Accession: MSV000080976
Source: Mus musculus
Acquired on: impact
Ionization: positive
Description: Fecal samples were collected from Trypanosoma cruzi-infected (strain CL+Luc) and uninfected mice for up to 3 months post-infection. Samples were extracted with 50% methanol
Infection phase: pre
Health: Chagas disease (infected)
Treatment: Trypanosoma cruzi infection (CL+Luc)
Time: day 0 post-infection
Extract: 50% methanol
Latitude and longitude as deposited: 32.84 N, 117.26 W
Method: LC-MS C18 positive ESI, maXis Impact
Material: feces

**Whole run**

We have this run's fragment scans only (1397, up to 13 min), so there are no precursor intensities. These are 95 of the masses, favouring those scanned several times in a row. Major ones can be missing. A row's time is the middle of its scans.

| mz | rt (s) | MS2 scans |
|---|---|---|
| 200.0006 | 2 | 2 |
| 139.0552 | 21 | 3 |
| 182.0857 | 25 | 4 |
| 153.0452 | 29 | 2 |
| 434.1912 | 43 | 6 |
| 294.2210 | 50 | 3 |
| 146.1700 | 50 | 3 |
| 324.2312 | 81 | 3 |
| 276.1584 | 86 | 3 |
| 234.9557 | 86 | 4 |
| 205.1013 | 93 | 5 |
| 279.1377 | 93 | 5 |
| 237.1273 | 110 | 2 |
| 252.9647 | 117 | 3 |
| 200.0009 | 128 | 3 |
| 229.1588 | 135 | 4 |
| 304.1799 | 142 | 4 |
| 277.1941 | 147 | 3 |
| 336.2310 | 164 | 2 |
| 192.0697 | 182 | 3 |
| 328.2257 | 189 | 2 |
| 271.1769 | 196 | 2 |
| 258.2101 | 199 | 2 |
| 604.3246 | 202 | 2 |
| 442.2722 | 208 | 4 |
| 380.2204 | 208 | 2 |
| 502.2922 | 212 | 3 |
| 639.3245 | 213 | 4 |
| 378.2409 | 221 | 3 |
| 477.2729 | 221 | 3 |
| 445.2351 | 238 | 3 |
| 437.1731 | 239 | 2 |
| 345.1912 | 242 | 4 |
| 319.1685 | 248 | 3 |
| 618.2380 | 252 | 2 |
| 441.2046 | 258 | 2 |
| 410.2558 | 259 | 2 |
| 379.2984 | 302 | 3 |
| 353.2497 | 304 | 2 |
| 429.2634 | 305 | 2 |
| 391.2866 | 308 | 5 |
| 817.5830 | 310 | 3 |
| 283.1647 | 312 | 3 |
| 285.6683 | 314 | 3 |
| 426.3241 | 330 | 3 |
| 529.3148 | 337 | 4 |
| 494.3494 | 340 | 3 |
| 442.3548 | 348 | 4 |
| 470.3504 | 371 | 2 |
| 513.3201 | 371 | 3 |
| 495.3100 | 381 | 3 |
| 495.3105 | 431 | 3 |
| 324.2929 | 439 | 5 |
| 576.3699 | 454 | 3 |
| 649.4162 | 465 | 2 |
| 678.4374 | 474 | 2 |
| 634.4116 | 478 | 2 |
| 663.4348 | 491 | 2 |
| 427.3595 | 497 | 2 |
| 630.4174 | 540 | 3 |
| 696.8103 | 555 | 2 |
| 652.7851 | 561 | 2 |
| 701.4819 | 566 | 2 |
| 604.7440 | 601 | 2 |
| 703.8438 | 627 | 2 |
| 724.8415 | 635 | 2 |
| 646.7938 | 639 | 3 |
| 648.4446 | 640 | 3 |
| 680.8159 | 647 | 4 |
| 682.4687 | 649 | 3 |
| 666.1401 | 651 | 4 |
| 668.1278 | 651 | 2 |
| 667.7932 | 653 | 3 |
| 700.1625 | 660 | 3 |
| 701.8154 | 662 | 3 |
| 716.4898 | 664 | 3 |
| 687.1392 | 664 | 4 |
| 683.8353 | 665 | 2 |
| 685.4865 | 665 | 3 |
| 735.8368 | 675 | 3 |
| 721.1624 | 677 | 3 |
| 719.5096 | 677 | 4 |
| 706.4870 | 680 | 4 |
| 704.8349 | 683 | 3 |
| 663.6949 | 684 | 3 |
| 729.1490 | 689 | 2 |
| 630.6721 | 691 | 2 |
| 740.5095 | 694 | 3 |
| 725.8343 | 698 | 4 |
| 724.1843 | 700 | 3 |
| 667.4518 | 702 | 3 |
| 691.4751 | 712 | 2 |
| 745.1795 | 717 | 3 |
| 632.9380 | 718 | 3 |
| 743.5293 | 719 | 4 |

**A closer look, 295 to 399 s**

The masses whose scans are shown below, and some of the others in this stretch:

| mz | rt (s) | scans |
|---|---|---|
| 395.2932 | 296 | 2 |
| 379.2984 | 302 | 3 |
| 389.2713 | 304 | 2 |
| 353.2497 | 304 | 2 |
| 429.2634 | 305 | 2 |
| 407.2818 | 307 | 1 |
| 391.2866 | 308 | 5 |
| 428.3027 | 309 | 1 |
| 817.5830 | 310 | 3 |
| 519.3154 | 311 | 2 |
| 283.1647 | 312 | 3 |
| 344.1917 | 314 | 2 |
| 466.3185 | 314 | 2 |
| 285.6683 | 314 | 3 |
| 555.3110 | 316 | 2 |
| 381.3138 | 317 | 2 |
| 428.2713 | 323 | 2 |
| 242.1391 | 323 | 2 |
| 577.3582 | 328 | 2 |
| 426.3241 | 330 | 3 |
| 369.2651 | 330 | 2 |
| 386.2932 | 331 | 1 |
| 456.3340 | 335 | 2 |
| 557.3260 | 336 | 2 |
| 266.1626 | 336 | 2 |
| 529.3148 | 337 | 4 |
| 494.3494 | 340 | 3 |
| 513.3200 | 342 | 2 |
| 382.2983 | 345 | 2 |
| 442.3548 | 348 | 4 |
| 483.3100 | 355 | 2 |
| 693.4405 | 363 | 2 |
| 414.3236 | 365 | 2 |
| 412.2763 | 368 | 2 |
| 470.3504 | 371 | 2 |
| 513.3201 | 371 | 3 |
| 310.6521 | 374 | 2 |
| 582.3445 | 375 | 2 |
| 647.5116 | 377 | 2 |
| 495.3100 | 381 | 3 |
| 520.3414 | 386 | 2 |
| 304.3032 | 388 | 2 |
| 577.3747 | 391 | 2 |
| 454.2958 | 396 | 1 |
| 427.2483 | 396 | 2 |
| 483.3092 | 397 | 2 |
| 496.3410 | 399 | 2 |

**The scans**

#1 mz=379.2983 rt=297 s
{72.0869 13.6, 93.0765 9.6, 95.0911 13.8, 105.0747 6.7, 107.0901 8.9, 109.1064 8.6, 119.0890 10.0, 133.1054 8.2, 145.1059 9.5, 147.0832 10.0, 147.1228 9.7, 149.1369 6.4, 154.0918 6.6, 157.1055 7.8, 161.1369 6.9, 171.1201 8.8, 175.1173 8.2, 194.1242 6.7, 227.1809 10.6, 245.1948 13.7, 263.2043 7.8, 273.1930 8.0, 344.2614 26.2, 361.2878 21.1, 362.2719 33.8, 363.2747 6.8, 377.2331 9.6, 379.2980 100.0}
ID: Ion formula probably C22H39N2O3+.

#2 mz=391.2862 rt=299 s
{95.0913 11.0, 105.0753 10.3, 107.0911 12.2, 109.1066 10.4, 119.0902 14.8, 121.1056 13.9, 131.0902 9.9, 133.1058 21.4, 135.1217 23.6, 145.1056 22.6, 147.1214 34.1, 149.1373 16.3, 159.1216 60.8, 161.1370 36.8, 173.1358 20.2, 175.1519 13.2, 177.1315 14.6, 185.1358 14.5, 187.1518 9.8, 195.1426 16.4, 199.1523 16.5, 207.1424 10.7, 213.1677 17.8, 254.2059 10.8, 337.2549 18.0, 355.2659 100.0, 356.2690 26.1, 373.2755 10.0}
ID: Ion formula C24H39O4+; adduct and structure open. This scan alone may not settle the call. Much of the strong signal is not assigned to this ion.

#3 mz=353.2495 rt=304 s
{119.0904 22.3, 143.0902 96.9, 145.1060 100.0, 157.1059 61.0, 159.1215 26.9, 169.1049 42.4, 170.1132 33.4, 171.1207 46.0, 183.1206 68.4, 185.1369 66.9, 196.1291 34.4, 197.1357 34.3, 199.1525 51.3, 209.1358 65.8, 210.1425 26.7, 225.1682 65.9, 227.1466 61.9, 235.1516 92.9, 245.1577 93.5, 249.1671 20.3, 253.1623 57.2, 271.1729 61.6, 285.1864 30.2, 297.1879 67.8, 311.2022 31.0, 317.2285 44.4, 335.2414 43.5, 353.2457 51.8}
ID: Precursor loses 2 H2O to 317.2285, C3H6 to 311.2022, C4H8 to 297.1879, C5H8 to 285.1864.

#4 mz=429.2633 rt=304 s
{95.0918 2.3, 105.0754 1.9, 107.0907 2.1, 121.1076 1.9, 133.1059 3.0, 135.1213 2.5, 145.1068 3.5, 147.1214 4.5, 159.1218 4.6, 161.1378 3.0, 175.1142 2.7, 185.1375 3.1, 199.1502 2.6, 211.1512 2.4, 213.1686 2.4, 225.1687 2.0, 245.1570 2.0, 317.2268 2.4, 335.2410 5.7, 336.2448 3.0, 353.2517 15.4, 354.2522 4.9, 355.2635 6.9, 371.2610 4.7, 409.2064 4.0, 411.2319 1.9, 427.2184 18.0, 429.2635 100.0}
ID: Ion formula C24H38NaO5+; adduct and structure open. This scan alone may not settle the call.

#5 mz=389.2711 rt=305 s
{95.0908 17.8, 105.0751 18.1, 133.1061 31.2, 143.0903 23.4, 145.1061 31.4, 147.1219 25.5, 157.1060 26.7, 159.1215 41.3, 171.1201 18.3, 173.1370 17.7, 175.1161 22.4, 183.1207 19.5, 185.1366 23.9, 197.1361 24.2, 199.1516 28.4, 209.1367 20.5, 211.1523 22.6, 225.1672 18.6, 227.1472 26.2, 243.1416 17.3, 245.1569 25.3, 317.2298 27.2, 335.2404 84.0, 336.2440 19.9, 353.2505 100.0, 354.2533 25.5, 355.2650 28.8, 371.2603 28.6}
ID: Ion formula C24H37O4+; adduct and structure open. This scan alone may not settle the call. Much of the strong signal is not assigned to this ion.

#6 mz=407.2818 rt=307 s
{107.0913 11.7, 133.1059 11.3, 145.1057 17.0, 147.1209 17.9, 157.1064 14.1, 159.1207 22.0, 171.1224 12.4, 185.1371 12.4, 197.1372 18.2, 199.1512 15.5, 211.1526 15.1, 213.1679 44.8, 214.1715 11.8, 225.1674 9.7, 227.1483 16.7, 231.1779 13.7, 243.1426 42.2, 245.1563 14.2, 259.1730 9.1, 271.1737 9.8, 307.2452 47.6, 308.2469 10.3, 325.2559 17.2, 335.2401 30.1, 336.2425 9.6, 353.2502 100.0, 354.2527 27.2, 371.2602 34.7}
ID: Ion formula C24H39O5+; adduct and structure open. This scan alone may not settle the call.

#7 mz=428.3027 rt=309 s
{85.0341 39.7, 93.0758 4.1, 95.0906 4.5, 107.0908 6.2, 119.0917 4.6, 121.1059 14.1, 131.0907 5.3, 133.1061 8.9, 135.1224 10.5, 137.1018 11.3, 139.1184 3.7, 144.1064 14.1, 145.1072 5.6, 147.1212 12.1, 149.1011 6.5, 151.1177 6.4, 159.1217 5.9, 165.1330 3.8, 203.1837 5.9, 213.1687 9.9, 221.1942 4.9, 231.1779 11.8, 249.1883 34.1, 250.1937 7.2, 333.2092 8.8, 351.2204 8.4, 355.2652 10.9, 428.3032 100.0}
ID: Ion formula probably C23H42NO6+. This scan alone may not settle the call. Much of the strong signal is not assigned to this ion.

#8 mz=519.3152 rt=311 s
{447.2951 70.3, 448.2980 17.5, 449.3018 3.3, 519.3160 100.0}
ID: Likely formula C24H48O10 ([M+Na]+, ion C24H48NaO10+).
Chance of each structure for C24H48O10 [M+Na]+:
CC(O)COC(C)COC(C)COC(C)COC(C)COC(C)COC(C)COCCC(=O)O (0.22)
CC(O)COC(C)COC(C)COC(C)COC(C)COC(C)COC(C)COC(C)C(=O)O (in silico) (0.04)
CCCCCCCOCCOCCOCCOCCOCCOCCOCCOCCC(=O)O (0.03)
CC(CO)OCC(C)OCC(C)OCC(C)OCC(C)OCC(C)OCC(C)OCCC(=O)O (in silico) (0.03)
not listed (0.68)

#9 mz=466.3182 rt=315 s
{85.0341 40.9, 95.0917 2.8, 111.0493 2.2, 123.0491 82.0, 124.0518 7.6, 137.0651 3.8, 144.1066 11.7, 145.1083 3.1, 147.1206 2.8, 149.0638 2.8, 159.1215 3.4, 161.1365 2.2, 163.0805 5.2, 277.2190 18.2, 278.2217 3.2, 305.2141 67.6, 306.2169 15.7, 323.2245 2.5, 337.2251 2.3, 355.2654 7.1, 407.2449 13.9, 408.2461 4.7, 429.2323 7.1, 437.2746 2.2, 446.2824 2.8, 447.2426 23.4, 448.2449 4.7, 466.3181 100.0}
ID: Ion formula C26H44NO6+; adduct and structure open.

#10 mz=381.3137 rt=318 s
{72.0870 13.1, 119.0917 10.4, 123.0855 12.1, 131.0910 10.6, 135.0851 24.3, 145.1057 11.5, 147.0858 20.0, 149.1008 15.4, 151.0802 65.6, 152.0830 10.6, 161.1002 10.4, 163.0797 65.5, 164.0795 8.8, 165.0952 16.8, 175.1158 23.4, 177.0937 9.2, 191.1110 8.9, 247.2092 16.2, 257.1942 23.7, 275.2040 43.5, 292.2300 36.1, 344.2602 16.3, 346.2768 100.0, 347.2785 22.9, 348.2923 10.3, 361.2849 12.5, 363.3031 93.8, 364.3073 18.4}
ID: Ion formula probably C22H41N2O3+. This scan alone may not settle the call. Much of the strong signal is not assigned to this ion.

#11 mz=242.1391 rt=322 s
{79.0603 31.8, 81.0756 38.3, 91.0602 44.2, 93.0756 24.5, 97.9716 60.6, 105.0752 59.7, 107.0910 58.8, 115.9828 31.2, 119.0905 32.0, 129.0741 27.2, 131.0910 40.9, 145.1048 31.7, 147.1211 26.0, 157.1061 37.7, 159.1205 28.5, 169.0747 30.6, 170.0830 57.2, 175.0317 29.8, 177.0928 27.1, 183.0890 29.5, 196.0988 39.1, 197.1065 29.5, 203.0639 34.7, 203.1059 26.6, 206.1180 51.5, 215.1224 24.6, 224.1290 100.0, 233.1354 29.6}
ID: Ion formula probably C12H20NO4+. This scan alone may not settle the call. Much of the strong signal is not assigned to this ion.

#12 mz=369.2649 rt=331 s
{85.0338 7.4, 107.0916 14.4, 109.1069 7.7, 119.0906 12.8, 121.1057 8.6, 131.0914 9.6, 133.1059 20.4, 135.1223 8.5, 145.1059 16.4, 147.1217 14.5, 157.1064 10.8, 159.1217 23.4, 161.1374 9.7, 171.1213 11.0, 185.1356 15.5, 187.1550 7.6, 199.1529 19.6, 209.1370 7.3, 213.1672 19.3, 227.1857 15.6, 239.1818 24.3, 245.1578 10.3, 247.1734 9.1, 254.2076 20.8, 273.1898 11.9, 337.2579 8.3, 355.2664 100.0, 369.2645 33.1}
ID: Ion formula probably C21H37O5+. This ion alone may not settle the call. Much of the strong signal is not assigned to this ion.

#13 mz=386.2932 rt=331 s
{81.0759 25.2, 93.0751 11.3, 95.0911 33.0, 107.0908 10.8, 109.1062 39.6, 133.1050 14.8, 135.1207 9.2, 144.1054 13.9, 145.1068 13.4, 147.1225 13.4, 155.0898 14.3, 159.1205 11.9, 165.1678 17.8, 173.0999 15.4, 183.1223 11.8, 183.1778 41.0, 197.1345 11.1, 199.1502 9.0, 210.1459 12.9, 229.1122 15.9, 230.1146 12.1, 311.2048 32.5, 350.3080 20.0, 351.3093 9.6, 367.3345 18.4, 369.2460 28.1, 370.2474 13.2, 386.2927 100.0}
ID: Ion formula probably C21H40NO5+. This scan alone may not settle the call. Much of the strong signal is not assigned to this ion.

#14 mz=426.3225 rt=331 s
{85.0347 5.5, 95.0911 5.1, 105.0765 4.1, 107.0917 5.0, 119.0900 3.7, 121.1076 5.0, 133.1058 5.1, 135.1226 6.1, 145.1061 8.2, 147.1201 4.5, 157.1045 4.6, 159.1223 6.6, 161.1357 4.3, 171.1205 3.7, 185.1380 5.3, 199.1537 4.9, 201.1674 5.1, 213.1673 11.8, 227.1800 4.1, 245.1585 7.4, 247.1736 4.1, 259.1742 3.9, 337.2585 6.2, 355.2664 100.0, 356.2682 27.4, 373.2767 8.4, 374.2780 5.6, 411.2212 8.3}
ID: [M+NH4]+ of C24H40O5; probably cholic acid, CC(CCC(=O)O)C1CCC2C3C(O)CC4CC(O)CCC4(C)C3CC(O)C12C or a near isomer. This scan alone may not settle the call.
Chance of each structure for C24H40O5 [M+NH4]+:
cholic acid, CC(CCC(=O)O)C1CCC2C3C(O)CC4CC(O)CCC4(C)C3CC(O)C12C (0.10)
1,3,12-Trihydroxycholan-24-oic acid, CC(CCC(=O)O)C1CCC2C3CCC4CC(O)CC(O)C4(C)C3CC(O)C12C (0.05)
CC(CCC(=O)O)C1CC(O)C2C3CCC4CC(O)CCC4(C)C3C(O)CC12C (0.03)
not listed (0.82)
Peaks:
227.1800: C17H23+
355.2664: C24H35O2+
373.2767: C24H37O3+ (loss of 2 H2O + NH3)

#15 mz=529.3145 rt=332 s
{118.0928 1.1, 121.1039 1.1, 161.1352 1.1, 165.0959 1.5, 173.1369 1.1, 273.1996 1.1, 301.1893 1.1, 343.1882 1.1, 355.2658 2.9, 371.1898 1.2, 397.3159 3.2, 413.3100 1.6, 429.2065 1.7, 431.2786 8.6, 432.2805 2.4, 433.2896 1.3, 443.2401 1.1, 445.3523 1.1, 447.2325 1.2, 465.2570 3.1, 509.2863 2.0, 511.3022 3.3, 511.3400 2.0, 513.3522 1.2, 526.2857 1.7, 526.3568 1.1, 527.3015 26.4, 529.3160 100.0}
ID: Ion formula probably C29H46NaO7+. This scan alone may not settle the call.

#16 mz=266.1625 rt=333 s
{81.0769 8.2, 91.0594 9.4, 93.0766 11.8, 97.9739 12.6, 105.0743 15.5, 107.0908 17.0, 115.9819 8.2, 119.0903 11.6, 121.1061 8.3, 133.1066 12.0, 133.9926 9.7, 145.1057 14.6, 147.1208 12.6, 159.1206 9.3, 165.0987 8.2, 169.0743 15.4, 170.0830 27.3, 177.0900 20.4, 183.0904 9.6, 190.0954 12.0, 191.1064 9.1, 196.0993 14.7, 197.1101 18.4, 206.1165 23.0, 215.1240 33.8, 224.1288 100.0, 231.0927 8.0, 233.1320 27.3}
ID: Not annotated.

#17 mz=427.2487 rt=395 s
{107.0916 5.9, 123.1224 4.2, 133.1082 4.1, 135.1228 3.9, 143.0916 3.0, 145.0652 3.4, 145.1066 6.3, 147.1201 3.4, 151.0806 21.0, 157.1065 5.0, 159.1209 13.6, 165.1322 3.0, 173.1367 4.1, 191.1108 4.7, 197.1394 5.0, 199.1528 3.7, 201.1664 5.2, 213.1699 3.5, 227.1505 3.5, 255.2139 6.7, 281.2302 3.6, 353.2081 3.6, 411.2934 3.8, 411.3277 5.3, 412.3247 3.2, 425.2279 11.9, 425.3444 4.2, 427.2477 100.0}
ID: Ion formula probably C24H36NaO5+. This scan alone may not settle the call.

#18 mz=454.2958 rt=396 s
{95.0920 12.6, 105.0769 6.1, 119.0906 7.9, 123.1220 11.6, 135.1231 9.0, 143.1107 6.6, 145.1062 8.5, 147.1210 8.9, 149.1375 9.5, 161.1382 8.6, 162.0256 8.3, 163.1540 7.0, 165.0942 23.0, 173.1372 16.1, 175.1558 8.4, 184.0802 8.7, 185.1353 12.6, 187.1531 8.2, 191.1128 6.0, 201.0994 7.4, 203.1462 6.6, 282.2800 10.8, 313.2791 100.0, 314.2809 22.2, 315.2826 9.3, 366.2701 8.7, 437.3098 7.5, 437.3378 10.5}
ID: Ion formula C21H45NO7P+; adduct and structure open. This scan alone may not settle the call. Much of the strong signal is not assigned to this ion.

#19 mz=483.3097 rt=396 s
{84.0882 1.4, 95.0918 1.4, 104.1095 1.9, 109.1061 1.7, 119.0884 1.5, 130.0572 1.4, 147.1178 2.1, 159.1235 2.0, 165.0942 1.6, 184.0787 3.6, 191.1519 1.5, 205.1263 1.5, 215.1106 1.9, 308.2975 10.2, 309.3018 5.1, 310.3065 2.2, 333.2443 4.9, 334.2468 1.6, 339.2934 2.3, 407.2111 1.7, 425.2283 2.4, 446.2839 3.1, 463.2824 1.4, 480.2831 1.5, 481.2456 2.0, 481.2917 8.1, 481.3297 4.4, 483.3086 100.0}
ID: Ion formula probably C28H44NaO5+. This ion alone may not settle the call.

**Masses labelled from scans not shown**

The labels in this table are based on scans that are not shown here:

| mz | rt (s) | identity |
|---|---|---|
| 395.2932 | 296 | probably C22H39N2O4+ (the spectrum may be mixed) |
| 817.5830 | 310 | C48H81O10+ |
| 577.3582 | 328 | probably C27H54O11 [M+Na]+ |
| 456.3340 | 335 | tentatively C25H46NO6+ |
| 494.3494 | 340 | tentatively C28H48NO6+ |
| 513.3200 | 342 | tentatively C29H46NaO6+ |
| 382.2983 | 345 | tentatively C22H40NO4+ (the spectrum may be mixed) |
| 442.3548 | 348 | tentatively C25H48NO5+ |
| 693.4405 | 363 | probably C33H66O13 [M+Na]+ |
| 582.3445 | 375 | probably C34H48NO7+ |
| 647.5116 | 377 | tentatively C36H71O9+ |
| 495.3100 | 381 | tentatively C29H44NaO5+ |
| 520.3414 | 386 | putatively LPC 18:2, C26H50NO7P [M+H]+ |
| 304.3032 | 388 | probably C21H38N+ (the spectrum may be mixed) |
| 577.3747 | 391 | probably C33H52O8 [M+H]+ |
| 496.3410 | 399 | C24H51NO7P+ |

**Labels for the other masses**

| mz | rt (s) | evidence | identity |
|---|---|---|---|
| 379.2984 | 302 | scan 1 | tentatively C22H39N2O3+ |
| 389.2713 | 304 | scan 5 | probably C24H37O4+ (the spectrum may be mixed) |
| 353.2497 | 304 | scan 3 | unknown |
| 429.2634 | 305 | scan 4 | probably C24H38NaO5+ |
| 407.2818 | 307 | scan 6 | probably C24H39O5+ |
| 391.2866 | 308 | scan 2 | probably C24H39O4+ (the spectrum may be mixed) |
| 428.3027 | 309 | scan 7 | tentatively C23H42NO6+ (the spectrum may be mixed) |
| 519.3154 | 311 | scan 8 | probably C24H48O10 [M+Na]+ |
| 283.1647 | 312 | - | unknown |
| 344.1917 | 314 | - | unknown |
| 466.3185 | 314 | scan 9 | probably C26H44NO6+ |
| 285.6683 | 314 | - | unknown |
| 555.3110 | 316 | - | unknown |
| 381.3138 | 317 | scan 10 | tentatively C22H41N2O3+ (the spectrum may be mixed) |
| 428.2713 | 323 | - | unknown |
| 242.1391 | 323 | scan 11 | tentatively C12H20NO4+ (the spectrum may be mixed) |
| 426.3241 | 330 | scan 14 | likely cholic acid or an isomer, C24H40O5 [M+NH4]+ |
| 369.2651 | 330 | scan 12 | tentatively C21H37O5+ (the spectrum may be mixed) |
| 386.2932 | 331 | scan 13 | tentatively C21H40NO5+ (the spectrum may be mixed) |
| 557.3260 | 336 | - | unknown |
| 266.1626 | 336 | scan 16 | unknown |
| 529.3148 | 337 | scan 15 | tentatively C29H46NaO7+ |
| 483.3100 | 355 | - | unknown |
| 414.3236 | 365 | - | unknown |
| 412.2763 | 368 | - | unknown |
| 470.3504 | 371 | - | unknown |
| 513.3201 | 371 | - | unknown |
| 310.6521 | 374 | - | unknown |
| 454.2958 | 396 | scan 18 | probably C21H45NO7P+ (the spectrum may be mixed) |
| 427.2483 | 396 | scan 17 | tentatively C24H36NaO5+ |
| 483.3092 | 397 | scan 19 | tentatively C28H44NaO5+ |